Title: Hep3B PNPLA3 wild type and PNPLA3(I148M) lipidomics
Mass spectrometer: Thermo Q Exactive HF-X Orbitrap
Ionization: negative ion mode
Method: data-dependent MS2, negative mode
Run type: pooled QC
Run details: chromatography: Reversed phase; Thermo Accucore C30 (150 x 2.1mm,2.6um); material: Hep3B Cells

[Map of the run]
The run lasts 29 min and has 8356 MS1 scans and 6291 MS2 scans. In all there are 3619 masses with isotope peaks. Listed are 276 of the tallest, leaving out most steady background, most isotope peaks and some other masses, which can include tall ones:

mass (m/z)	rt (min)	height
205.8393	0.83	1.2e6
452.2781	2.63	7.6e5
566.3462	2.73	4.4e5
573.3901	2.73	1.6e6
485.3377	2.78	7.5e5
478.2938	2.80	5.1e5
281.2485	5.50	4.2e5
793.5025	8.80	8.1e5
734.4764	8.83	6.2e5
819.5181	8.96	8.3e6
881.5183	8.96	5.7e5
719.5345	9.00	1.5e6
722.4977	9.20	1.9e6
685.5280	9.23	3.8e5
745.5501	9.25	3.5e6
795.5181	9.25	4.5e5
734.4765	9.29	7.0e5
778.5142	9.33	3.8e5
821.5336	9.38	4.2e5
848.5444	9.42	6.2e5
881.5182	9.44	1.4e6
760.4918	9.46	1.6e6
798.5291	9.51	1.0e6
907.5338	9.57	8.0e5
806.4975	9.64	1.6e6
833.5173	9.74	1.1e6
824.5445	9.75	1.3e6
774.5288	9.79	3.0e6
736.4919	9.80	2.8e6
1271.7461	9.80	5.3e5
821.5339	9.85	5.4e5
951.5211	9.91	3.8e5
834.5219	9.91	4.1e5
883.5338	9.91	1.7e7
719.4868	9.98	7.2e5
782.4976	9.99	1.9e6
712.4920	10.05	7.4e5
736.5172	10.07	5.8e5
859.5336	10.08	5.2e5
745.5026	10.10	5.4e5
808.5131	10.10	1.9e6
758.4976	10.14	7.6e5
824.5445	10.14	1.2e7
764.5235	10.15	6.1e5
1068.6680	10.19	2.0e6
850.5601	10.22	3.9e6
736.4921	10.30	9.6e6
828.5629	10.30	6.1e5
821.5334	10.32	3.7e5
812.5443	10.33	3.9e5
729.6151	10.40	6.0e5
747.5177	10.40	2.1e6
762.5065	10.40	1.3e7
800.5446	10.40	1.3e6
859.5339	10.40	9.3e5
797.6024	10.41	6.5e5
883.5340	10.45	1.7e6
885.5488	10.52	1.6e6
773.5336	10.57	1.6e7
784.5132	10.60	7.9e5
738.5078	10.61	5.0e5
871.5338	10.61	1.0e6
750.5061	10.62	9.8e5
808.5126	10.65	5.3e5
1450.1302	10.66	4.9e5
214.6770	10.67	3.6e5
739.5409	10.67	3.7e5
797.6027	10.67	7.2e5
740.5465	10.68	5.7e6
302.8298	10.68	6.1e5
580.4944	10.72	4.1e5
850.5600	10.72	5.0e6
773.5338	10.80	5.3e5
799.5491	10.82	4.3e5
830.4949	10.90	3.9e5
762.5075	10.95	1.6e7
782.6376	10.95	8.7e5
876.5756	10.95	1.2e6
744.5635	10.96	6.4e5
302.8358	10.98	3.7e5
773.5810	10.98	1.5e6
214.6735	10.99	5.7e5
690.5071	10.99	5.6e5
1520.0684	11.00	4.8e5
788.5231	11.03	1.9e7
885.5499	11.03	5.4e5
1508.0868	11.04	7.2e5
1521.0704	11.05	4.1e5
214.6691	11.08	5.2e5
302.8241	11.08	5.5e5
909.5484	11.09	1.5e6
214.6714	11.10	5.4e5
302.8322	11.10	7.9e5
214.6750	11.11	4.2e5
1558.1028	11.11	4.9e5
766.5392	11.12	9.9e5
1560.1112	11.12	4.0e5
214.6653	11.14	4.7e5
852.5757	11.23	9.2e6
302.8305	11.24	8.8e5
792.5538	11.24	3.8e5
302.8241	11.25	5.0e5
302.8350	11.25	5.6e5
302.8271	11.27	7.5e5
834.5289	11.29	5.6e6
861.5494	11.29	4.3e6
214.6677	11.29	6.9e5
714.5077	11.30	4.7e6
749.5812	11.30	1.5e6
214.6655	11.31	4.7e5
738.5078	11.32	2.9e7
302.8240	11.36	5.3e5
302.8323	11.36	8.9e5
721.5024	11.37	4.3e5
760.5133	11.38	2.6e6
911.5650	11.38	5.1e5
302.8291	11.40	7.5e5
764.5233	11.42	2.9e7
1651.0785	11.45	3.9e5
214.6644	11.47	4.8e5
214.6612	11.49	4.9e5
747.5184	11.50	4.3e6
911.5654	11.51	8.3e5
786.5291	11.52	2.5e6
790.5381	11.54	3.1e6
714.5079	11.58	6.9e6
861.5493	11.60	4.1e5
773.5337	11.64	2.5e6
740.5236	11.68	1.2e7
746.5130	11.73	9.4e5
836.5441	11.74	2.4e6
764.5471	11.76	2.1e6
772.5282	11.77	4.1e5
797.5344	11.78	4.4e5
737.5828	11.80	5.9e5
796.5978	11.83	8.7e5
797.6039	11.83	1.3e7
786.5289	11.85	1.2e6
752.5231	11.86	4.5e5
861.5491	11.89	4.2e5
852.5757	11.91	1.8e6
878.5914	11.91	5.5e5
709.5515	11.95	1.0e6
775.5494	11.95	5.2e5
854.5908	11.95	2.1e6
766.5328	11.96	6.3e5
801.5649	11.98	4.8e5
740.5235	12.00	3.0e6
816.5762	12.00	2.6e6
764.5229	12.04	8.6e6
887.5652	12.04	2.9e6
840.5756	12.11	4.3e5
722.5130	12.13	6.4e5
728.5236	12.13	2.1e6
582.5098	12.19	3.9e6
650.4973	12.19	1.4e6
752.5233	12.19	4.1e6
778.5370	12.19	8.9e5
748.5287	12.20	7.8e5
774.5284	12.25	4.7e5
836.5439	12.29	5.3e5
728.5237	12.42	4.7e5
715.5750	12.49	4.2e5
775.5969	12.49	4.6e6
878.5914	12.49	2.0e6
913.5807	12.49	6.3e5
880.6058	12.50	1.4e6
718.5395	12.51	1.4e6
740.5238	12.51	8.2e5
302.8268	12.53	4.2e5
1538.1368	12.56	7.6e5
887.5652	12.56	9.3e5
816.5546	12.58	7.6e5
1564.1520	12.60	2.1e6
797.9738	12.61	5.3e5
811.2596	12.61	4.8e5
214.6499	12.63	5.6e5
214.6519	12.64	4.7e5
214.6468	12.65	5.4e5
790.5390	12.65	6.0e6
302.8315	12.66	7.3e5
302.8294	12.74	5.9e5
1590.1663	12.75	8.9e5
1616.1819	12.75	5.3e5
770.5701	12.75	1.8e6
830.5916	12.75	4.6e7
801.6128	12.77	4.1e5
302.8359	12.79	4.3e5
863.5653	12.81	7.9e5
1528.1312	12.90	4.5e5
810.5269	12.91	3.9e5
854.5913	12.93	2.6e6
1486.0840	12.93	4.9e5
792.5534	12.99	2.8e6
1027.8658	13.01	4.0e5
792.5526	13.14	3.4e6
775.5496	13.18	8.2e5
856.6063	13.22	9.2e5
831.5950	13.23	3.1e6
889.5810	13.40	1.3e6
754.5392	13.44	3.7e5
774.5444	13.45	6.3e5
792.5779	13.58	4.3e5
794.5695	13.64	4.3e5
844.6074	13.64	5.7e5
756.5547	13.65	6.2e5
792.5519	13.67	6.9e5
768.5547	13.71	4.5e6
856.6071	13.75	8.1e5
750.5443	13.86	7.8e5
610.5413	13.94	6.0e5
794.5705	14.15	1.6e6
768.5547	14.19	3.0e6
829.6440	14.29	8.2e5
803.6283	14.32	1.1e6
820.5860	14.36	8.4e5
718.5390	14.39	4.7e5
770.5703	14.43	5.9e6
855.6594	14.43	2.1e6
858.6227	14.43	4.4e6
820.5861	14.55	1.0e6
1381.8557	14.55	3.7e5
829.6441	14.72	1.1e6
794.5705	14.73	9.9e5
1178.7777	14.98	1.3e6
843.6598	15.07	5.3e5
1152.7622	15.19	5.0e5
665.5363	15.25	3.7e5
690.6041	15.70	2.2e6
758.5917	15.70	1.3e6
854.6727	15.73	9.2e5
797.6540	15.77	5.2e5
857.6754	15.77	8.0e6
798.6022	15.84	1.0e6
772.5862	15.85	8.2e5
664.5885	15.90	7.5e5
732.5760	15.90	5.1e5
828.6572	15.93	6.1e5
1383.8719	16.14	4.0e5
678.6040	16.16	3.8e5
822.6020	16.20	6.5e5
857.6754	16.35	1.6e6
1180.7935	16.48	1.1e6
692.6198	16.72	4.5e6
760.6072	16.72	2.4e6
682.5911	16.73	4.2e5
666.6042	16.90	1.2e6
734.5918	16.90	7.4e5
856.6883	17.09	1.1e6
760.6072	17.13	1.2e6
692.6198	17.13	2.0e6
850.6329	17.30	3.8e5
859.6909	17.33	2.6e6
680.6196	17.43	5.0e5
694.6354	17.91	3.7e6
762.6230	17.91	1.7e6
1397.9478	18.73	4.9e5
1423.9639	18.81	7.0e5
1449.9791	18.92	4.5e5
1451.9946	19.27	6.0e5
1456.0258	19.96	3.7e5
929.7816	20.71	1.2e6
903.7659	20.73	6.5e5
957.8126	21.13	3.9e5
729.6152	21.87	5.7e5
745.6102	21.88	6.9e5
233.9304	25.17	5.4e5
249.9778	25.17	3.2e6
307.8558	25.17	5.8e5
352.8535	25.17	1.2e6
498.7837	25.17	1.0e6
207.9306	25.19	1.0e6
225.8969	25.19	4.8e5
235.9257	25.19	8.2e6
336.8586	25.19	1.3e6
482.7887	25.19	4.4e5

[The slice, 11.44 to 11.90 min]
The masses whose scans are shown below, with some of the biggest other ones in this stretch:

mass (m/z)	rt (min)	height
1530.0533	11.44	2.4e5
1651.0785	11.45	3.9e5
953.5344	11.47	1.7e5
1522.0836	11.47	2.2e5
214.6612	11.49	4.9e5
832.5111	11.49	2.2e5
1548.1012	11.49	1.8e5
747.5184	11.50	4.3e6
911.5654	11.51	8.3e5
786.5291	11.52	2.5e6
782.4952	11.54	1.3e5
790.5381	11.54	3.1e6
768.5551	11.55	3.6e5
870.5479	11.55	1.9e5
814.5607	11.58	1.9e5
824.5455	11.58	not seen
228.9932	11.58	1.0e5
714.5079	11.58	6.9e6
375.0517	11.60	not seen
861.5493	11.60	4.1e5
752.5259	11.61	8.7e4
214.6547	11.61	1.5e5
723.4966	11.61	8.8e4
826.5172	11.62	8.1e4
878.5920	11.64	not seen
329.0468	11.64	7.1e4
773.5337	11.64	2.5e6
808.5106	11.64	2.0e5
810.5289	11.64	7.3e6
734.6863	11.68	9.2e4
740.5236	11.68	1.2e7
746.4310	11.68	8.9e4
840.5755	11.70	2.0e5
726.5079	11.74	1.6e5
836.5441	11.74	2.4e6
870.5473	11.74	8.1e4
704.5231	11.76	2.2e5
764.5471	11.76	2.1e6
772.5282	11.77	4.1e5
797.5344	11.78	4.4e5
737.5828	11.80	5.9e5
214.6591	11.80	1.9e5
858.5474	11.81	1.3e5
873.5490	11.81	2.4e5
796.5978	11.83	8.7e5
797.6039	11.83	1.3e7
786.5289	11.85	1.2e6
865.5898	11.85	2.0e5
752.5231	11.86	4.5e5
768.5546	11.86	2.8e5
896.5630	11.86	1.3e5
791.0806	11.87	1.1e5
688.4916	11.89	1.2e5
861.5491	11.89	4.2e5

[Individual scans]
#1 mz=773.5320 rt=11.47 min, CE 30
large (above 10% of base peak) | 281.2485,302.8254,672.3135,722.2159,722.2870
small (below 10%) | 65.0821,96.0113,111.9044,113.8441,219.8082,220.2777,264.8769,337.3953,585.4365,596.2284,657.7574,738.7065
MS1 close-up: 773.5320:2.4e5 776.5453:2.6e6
Ion formula probably C42H78O10P-. This scan alone may not settle the call. Some main peaks are unassigned, so the spectrum may be mixed.

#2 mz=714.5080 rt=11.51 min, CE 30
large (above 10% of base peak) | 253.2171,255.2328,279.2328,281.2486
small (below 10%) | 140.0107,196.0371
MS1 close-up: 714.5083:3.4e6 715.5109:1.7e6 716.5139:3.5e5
PE 34:2, C39H74NO8P, [M-H]-; phosphatidylethanolamine by its class-specific fragments.
Assigned peaks: 140.0107 C2H7NO4P- | 196.0371 C5H11NO5P- | 253.2171 C16H29O2- | 255.2328 C16H31O2- | 279.2328 C18H31O2- | 281.2486 C18H33O2-

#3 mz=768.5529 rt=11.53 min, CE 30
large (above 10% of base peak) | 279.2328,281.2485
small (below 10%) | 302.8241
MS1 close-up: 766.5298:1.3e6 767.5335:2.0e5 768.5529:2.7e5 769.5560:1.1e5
Likely formula C43H80NO8P ([M-H]-, ion C43H79NO8P-).
Assigned peaks: 279.2328 C18H31O2- | 281.2485 C18H33O2-
Possible structures for C43H80NO8P [M-H]- (probability): PE-NMe2(18:2(9Z,12Z)/18:1(9Z)), CCCCCC=CCC=CCCCCCCCC(=O)OCC(COP(=O)(O)OCCN(C)C)OC(=O)CCCCCCCC=CCCCCCCCC: 0.14 | PE-NMe2(18:1(9Z)/18:2(9Z,12Z)), CCCCCC=CCC=CCCCCCCCC(=O)OC(COC(=O)CCCCCCCC=CCCCCCCCC)COP(=O)(O)OCCN(C)C: 0.03 | something else: 0.83

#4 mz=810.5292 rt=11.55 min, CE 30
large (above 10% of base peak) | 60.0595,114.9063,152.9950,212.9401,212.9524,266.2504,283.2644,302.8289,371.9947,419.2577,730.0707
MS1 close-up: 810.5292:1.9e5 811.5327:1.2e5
Ion formula probably C44H77NO10P-.

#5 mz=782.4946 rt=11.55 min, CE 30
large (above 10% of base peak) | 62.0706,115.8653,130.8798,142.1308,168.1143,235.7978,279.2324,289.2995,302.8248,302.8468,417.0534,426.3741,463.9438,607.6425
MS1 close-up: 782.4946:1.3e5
Ion formula probably C40H74NNaO10P-. This ion alone may not settle the call. Some main peaks are unassigned, so the spectrum may be mixed.

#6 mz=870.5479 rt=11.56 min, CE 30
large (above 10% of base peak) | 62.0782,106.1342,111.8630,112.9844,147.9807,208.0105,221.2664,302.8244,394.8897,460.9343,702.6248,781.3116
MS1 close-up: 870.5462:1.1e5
Ion formula probably C46H81NO12P-. This ion alone may not settle the call. Some main peaks are unassigned, so the spectrum may be mixed.

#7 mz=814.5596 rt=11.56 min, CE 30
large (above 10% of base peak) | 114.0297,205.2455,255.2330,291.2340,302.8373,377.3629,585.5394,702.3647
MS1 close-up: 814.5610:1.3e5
Comes out with scan 3, and the two masses fit one molecule, C43H80NO8P, as [M-H]- there and [M+HCOO]- here. The ion is then C44H81NO10P-.

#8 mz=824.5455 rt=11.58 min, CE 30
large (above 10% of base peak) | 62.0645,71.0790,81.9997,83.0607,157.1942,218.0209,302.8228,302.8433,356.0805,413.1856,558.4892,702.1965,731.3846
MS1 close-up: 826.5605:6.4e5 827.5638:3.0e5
Ion formula probably C45H79NO10P-. This scan alone may not settle the call. Some main peaks are unassigned, so the spectrum may be mixed.

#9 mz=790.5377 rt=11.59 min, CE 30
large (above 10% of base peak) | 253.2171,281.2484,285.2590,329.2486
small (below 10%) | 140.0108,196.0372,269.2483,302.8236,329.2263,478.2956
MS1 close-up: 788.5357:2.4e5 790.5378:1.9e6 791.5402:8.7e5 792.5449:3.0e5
Comes out with scan 3, and together they fit one molecule, C43H80NO8P, as [M-H]- there and [M+Na-2H]- here. Probably PE 38:3, C43H80NO8P, as [M+Na-2H]-. This ion alone may not settle the call.
Assigned peaks: 253.2171 C16H29O2- | 269.2483 C17H33O2- | 281.2484 C18H33O2- | 285.2590 C21H33- | 329.2263 C25H29- | 329.2486 C22H33O2-

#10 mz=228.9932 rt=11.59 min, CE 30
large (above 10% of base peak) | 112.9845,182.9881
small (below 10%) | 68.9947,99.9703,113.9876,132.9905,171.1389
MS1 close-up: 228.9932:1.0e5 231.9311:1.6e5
Neutral losses: CH2O2 to 182.9881. No formula scored well. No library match.

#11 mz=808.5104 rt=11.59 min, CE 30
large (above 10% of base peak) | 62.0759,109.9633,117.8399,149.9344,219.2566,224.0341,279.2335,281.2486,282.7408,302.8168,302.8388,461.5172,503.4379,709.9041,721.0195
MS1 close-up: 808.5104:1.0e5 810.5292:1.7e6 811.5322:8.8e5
Ion formula C42H76NNaO10P-; adduct and structure open. This ion alone may not settle the call. Some main peaks are unassigned, so the spectrum may be mixed.

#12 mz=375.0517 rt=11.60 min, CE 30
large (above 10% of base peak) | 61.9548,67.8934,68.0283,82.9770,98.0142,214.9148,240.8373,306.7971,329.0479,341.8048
Reads as inorganic or metal-containing ion.

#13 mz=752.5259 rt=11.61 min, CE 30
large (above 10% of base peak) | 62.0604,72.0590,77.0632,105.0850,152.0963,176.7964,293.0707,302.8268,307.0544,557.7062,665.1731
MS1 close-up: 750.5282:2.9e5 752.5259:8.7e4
Ion formula probably C42H75NO8P-. This scan alone may not settle the call. Some main peaks are unassigned, so the spectrum may be mixed.

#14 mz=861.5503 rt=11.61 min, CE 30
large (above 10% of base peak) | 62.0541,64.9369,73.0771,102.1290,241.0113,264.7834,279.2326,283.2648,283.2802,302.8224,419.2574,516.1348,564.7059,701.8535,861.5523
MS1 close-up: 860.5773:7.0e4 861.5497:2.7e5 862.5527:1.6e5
Level 3: PI 18:0_18:2 | C45H83O13P | [M-H]-.
Assigned peaks: 241.0113 C6H10O8P- | 279.2326 C18H31O2- | 283.2648 C18H35O2- | 861.5523 C45H82O13P- precursor

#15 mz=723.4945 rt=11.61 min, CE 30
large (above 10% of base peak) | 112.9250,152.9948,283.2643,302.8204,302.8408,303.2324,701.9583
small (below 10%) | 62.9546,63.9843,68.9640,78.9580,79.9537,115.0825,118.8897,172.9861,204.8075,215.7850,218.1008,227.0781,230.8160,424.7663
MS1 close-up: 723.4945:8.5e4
Lipid: PA 18:0_20:4 (C41H73O8P, [M-H]-).
Assigned peaks: 152.9948 C3H6O5P- | 172.9861 C2H6O7P- | 283.2643 C18H35O2- | 303.2324 C20H31O2-

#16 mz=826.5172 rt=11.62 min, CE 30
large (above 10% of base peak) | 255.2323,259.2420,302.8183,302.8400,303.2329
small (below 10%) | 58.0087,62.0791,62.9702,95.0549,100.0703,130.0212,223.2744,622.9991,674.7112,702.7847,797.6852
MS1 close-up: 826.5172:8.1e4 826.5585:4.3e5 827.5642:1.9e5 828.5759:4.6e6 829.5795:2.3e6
Tentatively the lipid PE 40:6 (C45H78NO8P, [M+Cl]-). This ion alone may not settle the call. The spectrum may be mixed.
Assigned peaks: 255.2323 C16H31O2- | 259.2420 C19H31- | 303.2329 C20H31O2-

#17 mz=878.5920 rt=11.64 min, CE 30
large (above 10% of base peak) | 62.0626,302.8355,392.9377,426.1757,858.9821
Ion formula probably C49H85NO10P-. Some main peaks are unassigned, so the spectrum may be mixed.

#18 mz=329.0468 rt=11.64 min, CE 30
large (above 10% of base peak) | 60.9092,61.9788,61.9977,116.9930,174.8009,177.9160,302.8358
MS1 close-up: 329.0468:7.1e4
Reads as inorganic or metal-containing ion.

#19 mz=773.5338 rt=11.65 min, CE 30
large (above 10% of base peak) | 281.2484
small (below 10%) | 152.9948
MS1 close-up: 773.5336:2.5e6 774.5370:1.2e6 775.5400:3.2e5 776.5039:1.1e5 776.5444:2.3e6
The fragments point to phosphatidylglycerol (or its isomer BMP): PG 18:1_18:1, C42H79O10P, [M-H]-. Chain lengths come from the fragments; sn-positions and double-bond positions are open.
Assigned peaks: 152.9948 C3H6O5P- | 281.2484 C18H33O2-

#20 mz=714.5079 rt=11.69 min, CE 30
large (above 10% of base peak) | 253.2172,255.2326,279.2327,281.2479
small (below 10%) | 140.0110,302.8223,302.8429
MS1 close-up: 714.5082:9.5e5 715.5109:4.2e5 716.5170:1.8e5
PE 34:2, C39H74NO8P, [M-H]-; phosphatidylethanolamine by its class-specific fragments.
Assigned peaks: 140.0110 C2H7NO4P- | 253.2172 C16H29O2- | 255.2326 C16H31O2- | 279.2327 C18H31O2- | 281.2479 C18H33O2-

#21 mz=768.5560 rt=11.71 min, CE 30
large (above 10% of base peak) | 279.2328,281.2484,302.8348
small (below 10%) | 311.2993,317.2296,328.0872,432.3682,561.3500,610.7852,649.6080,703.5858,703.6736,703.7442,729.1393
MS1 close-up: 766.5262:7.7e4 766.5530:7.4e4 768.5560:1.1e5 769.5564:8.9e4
Elutes with scan 9, and together they fit one molecule, C43H80NO8P, as [M+Na-2H]- there and [M-H]- here. Probably PE 38:3, C43H80NO8P, as [M-H]-. This scan alone may not settle the call.
Assigned peaks: 279.2328 C18H31O2- | 281.2484 C18H33O2- | 432.3682 C24H50NO5-

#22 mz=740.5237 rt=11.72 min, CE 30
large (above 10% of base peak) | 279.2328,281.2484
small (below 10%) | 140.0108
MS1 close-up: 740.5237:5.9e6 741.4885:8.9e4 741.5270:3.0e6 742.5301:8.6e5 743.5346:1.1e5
[M-H]- of PE 18:1_18:2, C41H76NO8P (rule-based lipid annotation).
Assigned peaks: 140.0108 C2H7NO4P- | 279.2328 C18H31O2- | 281.2484 C18H33O2-

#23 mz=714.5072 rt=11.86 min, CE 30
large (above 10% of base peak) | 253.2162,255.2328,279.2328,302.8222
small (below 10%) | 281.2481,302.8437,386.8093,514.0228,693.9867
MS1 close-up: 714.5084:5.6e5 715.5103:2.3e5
phosphatidylethanolamine; PE 16:0_18:2; C39H74NO8P; [M-H]-.
Assigned peaks: 253.2162 C16H29O2- | 255.2328 C16H31O2- | 279.2328 C18H31O2- | 281.2481 C18H33O2-

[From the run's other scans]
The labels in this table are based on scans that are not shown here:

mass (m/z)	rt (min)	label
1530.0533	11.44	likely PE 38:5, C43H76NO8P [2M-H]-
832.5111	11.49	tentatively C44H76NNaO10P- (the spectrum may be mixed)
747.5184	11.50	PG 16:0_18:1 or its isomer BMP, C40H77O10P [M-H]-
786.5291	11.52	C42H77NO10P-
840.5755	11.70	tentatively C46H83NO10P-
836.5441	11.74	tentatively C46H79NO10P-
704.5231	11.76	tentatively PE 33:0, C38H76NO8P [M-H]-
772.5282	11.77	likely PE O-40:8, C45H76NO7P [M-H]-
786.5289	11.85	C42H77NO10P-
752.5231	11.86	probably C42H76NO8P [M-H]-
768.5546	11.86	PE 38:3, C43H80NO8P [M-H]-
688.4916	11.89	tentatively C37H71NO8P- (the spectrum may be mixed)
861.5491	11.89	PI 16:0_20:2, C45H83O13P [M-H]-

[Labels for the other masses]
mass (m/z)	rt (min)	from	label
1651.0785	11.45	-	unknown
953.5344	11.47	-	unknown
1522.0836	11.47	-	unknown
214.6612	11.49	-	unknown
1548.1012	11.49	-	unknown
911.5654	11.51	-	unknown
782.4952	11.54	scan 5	tentatively C40H74NNaO10P- (the spectrum may be mixed)
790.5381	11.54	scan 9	likely PE 38:3, C43H80NO8P [M+Na-2H]-
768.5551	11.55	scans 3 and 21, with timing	probably [M-H]- of the molecule that gives 790.5381 (likely PE 38:3)
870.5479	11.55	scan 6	tentatively C46H81NO12P- (the spectrum may be mixed)
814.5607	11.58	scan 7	tentatively C44H81NO10P- (the spectrum may be mixed)
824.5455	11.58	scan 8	tentatively C45H79NO10P- (the spectrum may be mixed) (not in the survey scan, so doubtful)
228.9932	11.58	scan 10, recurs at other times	unknown (perhaps background, or a peak's tail)
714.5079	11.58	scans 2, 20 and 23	PE 34:2, C39H74NO8P [M-H]-
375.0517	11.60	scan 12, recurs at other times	probably an inorganic or metal-containing ion (not in the survey scan, so doubtful) (perhaps background, or a peak's tail)
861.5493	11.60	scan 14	PI 18:0_18:2, C45H83O13P [M-H]-
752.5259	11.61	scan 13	tentatively C42H75NO8P- (the spectrum may be mixed)
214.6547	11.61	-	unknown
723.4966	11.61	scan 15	PA 18:0_20:4, C41H73O8P [M-H]-
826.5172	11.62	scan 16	tentatively PE 40:6, C45H78NO8P [M+Cl]- (the spectrum may be mixed)
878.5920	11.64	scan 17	tentatively C49H85NO10P- (the spectrum may be mixed) (not in the survey scan, so doubtful)
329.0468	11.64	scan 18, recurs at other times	probably an inorganic or metal-containing ion (perhaps background, or a peak's tail)
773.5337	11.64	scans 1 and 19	PG 18:1_18:1 or its isomer BMP, C42H79O10P [M-H]-
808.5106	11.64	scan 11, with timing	probably [M-H+HCOONa]- of the molecule that gives 740.5236 (PE 18:1_18:2)
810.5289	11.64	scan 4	tentatively C44H77NO10P-
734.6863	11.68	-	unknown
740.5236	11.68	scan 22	PE 18:1_18:2, C41H76NO8P [M-H]-
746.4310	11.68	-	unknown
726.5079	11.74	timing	probably [M+Na-2H]- of the molecule that gives 704.5231 (tentatively PE 33:0)
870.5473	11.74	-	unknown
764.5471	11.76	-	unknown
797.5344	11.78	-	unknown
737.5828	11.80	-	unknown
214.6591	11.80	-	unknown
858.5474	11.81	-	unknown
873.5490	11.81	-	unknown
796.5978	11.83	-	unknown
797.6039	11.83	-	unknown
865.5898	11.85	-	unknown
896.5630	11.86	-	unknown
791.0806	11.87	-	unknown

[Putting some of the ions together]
- At 11.54 min, 2 masses probably come from one molecule, likely PE 38:3 (C43H80NO8P): 790.5381 [M+Na-2H]- and 768.5551 [M-H]-.
- At 11.68 min, 2 masses probably come from one molecule, PE 18:1_18:2 (C41H76NO8P): 740.5236 [M-H]- and 808.5106 [M-H+HCOONa]-.
- At 11.76 min, 2 masses probably come from one molecule, tentatively PE 33:0 (C38H76NO8P): 704.5231 [M-H]- and 726.5079 [M+Na-2H]-.